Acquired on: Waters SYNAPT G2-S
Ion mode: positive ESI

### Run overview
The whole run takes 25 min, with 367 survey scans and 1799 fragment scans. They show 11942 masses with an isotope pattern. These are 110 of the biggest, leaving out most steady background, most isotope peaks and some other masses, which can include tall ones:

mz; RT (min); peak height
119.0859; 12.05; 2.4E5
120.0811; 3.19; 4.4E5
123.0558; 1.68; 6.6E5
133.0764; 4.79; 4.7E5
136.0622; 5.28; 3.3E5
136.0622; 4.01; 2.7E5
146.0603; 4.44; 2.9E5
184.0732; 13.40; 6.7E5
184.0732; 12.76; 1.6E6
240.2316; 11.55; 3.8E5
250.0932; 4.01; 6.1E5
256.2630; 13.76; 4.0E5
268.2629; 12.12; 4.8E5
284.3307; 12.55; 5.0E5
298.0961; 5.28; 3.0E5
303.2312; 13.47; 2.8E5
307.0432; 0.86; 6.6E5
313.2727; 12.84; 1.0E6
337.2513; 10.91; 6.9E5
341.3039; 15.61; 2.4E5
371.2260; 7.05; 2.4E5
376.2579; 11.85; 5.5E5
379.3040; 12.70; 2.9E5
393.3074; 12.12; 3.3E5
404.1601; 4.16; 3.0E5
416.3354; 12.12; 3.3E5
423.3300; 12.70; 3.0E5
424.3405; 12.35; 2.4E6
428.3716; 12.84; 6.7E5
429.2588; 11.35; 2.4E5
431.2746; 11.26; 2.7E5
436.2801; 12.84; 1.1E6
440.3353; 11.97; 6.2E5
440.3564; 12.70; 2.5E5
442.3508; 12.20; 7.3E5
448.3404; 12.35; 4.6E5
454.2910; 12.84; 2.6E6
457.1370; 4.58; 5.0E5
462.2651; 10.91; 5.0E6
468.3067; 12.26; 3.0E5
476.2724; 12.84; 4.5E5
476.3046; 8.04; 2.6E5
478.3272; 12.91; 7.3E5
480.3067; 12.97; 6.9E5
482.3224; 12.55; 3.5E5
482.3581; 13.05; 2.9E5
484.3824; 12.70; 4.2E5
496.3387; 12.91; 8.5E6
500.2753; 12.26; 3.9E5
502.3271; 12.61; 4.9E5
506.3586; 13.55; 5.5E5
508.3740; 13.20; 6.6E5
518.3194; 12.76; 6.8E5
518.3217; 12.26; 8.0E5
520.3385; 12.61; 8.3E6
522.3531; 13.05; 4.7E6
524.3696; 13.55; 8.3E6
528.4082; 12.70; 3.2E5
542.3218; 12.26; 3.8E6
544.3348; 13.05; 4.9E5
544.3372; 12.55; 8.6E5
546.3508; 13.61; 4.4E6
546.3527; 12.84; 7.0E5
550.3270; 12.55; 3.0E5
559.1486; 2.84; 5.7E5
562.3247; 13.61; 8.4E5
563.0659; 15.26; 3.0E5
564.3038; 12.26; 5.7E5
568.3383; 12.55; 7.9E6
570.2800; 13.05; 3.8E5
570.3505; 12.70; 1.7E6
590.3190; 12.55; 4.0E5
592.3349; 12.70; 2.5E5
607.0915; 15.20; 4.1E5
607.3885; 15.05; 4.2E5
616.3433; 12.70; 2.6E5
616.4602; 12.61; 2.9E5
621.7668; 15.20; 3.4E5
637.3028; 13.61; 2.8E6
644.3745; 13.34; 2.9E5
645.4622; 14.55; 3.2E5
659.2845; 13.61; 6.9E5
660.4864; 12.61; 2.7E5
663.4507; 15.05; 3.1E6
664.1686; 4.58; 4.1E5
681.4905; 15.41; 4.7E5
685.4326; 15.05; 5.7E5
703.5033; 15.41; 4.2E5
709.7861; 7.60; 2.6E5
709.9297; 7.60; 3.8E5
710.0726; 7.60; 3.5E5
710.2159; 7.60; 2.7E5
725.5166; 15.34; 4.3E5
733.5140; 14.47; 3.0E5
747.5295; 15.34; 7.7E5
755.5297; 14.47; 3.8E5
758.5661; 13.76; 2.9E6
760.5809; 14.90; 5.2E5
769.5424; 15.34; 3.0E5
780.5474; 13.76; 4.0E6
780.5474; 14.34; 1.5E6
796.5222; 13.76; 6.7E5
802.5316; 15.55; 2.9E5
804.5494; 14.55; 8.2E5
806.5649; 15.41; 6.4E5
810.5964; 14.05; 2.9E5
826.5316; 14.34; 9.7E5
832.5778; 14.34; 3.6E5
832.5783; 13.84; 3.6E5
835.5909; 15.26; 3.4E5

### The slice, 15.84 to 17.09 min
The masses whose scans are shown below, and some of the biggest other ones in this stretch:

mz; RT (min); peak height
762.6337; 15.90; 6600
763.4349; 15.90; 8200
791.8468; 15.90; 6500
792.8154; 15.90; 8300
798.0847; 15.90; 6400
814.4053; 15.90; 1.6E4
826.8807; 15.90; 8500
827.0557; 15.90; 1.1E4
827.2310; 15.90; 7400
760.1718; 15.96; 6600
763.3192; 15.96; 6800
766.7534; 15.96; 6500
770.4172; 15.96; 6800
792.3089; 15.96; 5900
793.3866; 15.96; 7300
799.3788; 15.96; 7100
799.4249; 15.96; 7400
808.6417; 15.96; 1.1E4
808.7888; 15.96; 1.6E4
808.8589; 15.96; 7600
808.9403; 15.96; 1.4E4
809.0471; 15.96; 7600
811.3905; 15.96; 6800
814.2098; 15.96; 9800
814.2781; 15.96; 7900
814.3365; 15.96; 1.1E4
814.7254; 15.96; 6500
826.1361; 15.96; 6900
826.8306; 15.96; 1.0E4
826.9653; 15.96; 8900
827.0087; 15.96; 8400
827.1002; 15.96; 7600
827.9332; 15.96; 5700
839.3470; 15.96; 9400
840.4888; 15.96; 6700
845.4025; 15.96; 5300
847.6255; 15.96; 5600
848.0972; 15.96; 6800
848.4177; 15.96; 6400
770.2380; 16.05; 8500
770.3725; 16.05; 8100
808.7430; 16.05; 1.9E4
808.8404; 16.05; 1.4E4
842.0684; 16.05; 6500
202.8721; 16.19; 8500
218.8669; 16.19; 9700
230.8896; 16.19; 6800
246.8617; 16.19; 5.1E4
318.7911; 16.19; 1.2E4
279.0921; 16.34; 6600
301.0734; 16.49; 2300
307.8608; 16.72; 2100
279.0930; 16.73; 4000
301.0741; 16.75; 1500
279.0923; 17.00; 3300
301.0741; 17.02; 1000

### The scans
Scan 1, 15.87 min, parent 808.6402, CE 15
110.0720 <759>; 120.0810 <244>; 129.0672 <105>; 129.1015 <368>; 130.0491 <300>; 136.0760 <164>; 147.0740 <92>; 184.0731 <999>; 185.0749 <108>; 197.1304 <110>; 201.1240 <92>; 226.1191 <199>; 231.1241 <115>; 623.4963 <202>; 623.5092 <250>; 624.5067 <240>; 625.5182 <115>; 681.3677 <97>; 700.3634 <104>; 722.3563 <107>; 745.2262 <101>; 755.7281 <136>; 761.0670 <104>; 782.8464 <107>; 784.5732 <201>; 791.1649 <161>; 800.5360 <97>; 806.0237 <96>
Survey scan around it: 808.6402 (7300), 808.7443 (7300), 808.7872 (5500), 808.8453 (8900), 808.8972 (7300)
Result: Reads as multiply charged ion. This ion alone may not settle the call. The spectrum may be mixed.

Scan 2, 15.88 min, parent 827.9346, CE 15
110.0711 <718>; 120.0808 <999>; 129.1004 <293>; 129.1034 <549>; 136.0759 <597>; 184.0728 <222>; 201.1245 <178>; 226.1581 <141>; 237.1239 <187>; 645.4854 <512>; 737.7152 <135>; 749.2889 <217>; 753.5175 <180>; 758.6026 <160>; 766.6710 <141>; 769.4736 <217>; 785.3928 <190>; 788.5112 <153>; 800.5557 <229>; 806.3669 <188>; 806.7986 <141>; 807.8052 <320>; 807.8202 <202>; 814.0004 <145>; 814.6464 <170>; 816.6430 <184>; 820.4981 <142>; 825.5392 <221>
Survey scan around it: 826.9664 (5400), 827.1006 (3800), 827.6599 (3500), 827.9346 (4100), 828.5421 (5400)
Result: Fragments with one fitting formula: 129.1034 C6H13N2O+, 120.0808 C8H10N+, 110.0711 C5H8N3+. No formula scored well. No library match. The spectrum may be mixed.

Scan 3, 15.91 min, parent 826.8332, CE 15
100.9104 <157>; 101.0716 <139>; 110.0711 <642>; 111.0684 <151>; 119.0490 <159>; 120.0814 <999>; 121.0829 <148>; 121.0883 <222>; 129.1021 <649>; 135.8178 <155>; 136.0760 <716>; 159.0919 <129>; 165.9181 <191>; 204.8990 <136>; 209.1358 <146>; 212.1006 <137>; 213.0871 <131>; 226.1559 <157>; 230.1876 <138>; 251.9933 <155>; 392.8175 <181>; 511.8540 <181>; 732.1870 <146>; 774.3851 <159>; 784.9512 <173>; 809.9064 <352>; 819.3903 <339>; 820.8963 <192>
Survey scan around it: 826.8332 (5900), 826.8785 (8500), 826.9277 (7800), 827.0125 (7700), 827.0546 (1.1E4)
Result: Fragments with one fitting formula: 159.0919 C10H11N2+, 120.0814 C8H10N+, 110.0711 C5H8N3+, 101.0716 C4H9N2O+. No formula scored well. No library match. The spectrum may be mixed.

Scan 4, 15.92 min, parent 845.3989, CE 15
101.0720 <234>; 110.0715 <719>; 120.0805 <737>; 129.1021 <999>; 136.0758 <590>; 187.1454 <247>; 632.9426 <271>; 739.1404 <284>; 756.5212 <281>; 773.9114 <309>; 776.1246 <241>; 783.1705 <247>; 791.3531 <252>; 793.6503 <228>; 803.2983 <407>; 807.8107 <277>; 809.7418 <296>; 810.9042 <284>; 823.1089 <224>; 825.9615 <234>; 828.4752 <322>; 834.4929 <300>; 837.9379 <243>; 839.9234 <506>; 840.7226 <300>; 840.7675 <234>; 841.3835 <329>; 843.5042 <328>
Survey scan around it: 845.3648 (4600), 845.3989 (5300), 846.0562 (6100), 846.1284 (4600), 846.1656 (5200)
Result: Fragments with one fitting formula: 120.0805 C8H10N+, 101.0720 C4H9N2O+. No formula scored well. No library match. The spectrum may be mixed.

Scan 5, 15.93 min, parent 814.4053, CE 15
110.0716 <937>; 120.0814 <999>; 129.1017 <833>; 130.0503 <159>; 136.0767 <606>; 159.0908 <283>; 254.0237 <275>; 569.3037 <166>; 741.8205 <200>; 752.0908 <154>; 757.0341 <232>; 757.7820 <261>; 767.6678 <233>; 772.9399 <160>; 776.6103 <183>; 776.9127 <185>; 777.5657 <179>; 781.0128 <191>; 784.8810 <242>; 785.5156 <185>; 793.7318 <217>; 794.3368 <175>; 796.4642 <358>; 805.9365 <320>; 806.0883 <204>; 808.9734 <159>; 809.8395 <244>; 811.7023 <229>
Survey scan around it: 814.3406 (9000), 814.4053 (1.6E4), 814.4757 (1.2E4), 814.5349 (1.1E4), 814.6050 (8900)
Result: Fragments with one fitting formula: 136.0767 C8H10NO+, 130.0503 C5H8NO3+, 120.0814 C8H10N+. No formula scored well. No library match. The spectrum may be mixed.

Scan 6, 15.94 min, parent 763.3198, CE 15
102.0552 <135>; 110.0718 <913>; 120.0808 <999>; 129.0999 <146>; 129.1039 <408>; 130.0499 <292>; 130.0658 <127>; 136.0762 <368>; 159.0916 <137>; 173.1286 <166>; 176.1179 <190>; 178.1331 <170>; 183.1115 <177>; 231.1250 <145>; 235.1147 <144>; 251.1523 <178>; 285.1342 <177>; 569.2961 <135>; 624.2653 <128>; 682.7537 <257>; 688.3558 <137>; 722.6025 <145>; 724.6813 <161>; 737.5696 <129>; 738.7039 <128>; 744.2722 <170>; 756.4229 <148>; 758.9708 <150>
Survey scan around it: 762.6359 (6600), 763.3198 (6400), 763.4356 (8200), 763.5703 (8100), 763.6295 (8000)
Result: Fragments with one fitting formula: 159.0916 C10H11N2+, 130.0658 C9H8N+, 130.0499 C5H8NO3+, 120.0808 C8H10N+, 102.0552 C4H8NO2+. No formula scored well. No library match. The spectrum may be mixed.

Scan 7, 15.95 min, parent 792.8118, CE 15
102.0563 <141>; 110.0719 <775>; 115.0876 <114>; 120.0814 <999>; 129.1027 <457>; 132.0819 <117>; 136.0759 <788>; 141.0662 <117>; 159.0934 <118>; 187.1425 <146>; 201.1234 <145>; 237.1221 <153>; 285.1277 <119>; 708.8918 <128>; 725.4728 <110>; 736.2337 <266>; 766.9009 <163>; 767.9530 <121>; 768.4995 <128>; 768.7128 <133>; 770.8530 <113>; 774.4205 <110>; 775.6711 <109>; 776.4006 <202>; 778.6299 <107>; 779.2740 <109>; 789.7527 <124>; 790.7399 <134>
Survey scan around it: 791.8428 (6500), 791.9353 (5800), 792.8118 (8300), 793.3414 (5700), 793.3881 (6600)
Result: Fragments with one fitting formula: 132.0819 C9H10N+, 120.0814 C8H10N+, 115.0876 C5H11N2O+, 102.0563 C4H8NO2+. No formula scored well. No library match. The spectrum may be mixed.

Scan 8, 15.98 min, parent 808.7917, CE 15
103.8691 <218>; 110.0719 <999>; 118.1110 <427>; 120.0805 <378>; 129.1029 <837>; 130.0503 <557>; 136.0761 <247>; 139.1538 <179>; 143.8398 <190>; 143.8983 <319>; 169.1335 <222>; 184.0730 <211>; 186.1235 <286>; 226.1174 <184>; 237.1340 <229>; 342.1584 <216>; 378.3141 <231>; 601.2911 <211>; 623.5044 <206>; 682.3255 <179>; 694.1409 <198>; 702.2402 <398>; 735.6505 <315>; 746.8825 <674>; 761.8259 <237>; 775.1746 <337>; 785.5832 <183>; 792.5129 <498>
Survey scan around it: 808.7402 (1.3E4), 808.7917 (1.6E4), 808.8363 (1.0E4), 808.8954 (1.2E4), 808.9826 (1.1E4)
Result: Fragments with one fitting formula: 130.0503 C5H8NO3+, 120.0805 C8H10N+. No formula scored well. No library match. The spectrum may be mixed.

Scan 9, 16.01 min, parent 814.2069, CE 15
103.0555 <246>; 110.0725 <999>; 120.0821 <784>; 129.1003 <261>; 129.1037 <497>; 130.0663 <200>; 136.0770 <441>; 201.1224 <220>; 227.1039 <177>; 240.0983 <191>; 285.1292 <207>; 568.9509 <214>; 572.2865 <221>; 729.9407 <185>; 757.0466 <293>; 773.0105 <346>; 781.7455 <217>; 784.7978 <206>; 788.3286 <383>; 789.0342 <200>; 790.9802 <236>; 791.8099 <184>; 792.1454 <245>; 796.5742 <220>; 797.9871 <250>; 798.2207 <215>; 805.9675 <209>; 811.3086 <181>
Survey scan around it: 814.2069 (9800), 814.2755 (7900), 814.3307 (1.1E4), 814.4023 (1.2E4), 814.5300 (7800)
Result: Fragments with one fitting formula: 136.0770 C8H10NO+, 130.0663 C9H8N+, 129.1037 C6H13N2O+, 120.0821 C8H10N+, 103.0555 C8H7+. No formula scored well. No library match. The spectrum may be mixed.

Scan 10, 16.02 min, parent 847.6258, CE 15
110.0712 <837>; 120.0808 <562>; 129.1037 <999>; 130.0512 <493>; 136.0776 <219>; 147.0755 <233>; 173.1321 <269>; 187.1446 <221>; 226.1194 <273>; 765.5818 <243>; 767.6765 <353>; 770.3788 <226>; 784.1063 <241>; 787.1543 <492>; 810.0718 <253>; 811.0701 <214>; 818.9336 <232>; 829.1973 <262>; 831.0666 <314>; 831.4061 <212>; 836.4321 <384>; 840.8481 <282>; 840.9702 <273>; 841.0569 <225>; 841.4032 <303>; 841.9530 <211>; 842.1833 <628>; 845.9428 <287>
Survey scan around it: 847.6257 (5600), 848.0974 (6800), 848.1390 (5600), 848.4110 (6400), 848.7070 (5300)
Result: Neutral losses: SO3 to 767.6765. Fragments with one fitting formula: 129.1037 C6H13N2O+, 120.0808 C8H10N+. No formula scored well. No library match. The spectrum may be mixed.

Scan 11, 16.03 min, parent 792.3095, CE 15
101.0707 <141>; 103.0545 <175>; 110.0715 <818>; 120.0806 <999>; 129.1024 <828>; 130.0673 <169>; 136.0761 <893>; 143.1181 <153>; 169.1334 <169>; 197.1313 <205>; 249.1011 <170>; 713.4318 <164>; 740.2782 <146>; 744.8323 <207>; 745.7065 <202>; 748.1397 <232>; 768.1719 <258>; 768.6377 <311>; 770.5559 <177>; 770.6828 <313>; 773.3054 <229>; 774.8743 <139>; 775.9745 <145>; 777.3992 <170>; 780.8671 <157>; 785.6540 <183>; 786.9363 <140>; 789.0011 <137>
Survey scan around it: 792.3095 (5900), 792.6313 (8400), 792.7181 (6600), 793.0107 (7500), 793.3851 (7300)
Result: Fragments with one fitting formula: 120.0806 C8H10N+, 103.0545 C8H7+, 101.0707 C4H9N2O+. No formula scored well. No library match. The spectrum may be mixed.

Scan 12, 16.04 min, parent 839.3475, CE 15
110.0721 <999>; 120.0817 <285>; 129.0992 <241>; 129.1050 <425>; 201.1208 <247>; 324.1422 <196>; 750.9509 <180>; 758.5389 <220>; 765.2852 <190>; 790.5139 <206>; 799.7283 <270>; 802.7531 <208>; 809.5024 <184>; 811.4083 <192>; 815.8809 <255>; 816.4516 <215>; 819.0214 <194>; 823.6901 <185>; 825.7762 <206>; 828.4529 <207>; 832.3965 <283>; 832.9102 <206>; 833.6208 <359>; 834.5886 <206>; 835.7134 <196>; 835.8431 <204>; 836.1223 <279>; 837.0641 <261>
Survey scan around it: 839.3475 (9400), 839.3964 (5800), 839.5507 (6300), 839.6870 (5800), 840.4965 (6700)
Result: Fragments with one fitting formula: 120.0817 C8H10N+. No formula scored well. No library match. The spectrum may be mixed.

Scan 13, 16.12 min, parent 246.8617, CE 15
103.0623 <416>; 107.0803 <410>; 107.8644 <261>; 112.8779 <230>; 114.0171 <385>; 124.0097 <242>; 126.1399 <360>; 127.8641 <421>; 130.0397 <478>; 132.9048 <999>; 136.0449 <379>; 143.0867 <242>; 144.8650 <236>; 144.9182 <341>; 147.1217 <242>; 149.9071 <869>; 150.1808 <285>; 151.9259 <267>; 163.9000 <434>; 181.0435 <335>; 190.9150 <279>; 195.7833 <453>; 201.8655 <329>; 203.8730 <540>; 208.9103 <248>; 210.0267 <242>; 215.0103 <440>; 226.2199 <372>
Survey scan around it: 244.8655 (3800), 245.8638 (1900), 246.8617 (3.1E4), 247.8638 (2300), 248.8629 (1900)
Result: No formula scored well. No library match.

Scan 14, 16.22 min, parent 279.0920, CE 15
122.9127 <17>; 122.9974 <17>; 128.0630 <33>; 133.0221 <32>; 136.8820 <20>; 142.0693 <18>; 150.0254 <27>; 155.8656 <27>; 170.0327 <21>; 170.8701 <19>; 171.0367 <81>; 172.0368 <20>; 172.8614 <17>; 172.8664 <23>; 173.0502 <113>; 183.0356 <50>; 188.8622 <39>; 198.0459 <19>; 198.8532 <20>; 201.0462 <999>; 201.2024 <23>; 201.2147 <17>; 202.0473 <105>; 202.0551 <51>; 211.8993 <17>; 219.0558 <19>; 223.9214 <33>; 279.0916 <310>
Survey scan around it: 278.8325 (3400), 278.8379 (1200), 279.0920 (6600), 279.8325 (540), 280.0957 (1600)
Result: Tentatively Triphenylphosphine oxide, O=P(c1ccccc1)(c1ccccc1)c1ccccc1 (C18H15OP, [M+H]+). This scan alone may not settle the call. The spectrum may be mixed.
Structure candidates for C18H15OP [M+H]+, most likely first:
- 0.54 Triphenylphosphine oxide, O=P(c1ccccc1)(c1ccccc1)c1ccccc1
- 0.06 5-phenyl-8,9-dihydrobenzo[b]phosphindole 5-oxide, O=P1(c2ccccc2)C2=C(CCC=C2)c2ccccc21
- 0.05 2-diphenylphosphanylphenol, Oc1ccccc1P(c1ccccc1)c1ccccc1
- 0.35 other
Assigned peaks:
- 279.0916 C18H16OP+ (precursor)
- 201.0462 C12H10OP+ (loss of C6H6)

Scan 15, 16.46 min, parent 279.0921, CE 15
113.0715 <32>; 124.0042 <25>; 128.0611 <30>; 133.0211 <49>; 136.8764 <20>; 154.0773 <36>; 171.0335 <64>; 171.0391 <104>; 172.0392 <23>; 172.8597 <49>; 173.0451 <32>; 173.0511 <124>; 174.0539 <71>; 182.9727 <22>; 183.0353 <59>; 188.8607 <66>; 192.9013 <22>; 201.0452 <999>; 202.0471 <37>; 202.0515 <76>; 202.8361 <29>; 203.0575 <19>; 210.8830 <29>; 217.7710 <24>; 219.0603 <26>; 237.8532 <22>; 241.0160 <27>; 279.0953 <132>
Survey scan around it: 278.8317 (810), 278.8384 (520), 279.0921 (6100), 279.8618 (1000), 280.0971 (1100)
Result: [M+H]+ of C18H15OP, probably Triphenylphosphine oxide, O=P(c1ccccc1)(c1ccccc1)c1ccccc1.

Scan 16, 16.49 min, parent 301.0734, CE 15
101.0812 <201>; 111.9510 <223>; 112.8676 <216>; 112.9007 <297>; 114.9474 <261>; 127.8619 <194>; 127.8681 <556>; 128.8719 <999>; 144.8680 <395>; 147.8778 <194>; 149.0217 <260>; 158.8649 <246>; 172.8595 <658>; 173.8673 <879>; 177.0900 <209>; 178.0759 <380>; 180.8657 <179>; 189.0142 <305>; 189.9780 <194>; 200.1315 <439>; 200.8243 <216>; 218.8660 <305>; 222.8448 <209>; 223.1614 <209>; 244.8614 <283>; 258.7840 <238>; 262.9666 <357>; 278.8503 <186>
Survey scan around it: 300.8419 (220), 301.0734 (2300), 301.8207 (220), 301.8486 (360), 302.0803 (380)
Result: Composition C18H15NaOP+; not identified further. This ion alone may not settle the call. Some main peaks are unassigned, so the spectrum may be mixed.

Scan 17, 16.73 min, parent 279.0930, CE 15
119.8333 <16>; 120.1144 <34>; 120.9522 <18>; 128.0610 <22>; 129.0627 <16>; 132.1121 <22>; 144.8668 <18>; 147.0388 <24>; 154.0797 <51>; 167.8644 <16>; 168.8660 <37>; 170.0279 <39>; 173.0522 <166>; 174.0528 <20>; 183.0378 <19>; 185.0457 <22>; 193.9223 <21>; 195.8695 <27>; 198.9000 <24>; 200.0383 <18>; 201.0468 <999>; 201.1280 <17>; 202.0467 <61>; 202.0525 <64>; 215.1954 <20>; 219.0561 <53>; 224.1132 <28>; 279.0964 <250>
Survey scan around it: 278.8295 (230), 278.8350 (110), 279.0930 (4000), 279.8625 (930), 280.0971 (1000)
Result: Tentatively Triphenylphosphine oxide, O=P(c1ccccc1)(c1ccccc1)c1ccccc1 (C18H15OP, [M+H]+). This scan alone may not settle the call.
Structure candidates for C18H15OP [M+H]+, most likely first:
- 0.58 Triphenylphosphine oxide, O=P(c1ccccc1)(c1ccccc1)c1ccccc1
- 0.42 other
Assigned peaks:
- 279.0964 C18H16OP+ (precursor)
- 201.0468 C12H10OP+ (loss of C6H6)

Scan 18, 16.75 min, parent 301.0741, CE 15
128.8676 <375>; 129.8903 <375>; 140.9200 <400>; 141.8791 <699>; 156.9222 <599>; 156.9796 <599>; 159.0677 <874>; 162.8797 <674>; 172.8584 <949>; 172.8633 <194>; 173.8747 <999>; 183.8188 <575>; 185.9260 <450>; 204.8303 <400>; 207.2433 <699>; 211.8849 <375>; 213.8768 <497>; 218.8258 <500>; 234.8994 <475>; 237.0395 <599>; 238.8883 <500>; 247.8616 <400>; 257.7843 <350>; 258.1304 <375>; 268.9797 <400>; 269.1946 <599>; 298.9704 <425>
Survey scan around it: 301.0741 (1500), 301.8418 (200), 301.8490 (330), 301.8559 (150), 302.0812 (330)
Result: Composition C18H15NaOP+; not identified further. This ion alone may not settle the call. Some main peaks are unassigned, so the spectrum may be mixed.

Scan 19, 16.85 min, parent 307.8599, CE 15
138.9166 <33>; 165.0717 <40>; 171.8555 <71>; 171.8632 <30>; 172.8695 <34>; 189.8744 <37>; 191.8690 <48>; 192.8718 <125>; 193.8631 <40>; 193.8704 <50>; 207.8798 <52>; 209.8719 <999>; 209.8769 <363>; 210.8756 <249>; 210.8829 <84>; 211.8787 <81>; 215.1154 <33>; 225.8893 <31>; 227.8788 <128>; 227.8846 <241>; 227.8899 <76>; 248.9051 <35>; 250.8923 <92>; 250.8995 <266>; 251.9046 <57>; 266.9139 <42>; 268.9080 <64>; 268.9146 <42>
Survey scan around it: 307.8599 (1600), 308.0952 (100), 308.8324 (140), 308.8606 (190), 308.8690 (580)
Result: Reads as inorganic or metal-containing ion. This scan alone may not settle the call.

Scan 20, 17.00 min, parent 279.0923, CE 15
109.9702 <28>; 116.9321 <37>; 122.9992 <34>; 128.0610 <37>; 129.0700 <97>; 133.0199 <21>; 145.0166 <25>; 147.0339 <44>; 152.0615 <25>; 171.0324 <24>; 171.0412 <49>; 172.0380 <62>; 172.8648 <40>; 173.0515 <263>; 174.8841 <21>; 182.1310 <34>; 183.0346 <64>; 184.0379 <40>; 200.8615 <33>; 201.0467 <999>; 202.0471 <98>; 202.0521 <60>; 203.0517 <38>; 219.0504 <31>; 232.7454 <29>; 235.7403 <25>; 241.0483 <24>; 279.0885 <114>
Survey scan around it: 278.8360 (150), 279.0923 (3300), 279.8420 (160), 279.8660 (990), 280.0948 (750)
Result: Ion C18H16OP+, likely [M+H]+ of C18H15OP; structure open. Class: Benzene and substituted derivatives. This scan alone may not settle the call.
Structure candidates for C18H15OP [M+H]+, most likely first:
- 0.10 Triphenylphosphine oxide, O=P(c1ccccc1)(c1ccccc1)c1ccccc1
- 0.90 other
Assigned peaks:
- 201.0467 C12H10OP+ (loss of C6H6)

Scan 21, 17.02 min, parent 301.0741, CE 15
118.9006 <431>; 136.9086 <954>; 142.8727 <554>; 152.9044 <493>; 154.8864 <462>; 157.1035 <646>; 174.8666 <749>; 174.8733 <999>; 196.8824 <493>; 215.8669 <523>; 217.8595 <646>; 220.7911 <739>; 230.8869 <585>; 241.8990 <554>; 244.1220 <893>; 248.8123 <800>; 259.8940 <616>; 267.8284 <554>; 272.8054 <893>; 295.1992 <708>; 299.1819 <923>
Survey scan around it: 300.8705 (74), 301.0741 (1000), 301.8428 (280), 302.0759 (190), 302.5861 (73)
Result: Composition C18H15NaOP+; not identified further. This ion alone may not settle the call. Some main peaks are unassigned, so the spectrum may be mixed.

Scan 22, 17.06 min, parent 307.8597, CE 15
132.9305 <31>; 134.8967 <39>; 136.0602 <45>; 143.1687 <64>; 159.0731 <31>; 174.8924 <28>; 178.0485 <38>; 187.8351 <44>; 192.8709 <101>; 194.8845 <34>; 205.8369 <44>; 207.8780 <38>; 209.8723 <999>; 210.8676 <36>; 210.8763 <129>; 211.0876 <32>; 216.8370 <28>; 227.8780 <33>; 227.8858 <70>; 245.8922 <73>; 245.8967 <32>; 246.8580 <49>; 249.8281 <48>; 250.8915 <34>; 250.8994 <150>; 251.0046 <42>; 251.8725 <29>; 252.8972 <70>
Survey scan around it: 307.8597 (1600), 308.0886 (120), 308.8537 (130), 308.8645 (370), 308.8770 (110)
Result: Reads as inorganic or metal-containing ion.

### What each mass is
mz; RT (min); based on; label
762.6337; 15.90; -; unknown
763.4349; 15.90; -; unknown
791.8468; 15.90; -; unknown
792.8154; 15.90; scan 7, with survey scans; probably an isotope peak of 792.4942
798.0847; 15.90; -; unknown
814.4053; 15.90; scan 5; unknown
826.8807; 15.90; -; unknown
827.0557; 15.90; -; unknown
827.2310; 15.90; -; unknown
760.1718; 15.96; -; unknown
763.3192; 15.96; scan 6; unknown
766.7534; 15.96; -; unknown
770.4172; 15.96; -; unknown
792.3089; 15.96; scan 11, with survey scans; probably an isotope peak of 791.6427
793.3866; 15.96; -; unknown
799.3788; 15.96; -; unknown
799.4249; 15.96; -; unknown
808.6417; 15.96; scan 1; probably a multiply charged ion
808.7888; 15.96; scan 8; unknown
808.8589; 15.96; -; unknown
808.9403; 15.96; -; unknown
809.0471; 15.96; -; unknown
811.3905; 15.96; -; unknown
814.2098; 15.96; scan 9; unknown
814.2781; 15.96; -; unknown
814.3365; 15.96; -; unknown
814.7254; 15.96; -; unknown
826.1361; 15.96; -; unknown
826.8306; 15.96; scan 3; unknown
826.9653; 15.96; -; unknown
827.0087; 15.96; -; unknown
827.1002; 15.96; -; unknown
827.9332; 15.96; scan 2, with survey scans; probably an isotope peak of 827.6087
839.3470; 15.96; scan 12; unknown
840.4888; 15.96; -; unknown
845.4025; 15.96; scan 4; unknown
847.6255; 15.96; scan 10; unknown
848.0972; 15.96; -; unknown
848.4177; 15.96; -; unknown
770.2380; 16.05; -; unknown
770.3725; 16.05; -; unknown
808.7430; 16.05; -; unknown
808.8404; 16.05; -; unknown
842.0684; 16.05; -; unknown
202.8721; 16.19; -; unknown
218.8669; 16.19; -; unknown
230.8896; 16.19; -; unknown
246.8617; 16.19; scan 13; unknown
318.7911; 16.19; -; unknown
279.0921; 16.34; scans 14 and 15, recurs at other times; likely Triphenylphosphine oxide, C18H15OP [M+H]+, usually a lab contaminant (perhaps background, or a peak's tail)
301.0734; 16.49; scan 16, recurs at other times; probably C18H15NaOP+ (the spectrum may be mixed) (perhaps background, or a peak's tail)
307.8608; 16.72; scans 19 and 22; probably an inorganic or metal-containing ion
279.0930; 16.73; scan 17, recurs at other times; tentatively Triphenylphosphine oxide, C18H15OP [M+H]+, usually a lab contaminant (perhaps background, or a peak's tail)
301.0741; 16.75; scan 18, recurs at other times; probably C18H15NaOP+ (the spectrum may be mixed) (perhaps background, or a peak's tail)
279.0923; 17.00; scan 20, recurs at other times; probably C18H15OP [M+H]+ (perhaps background, or a peak's tail)
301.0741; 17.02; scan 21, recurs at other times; probably C18H15NaOP+ (the spectrum may be mixed) (perhaps background, or a peak's tail)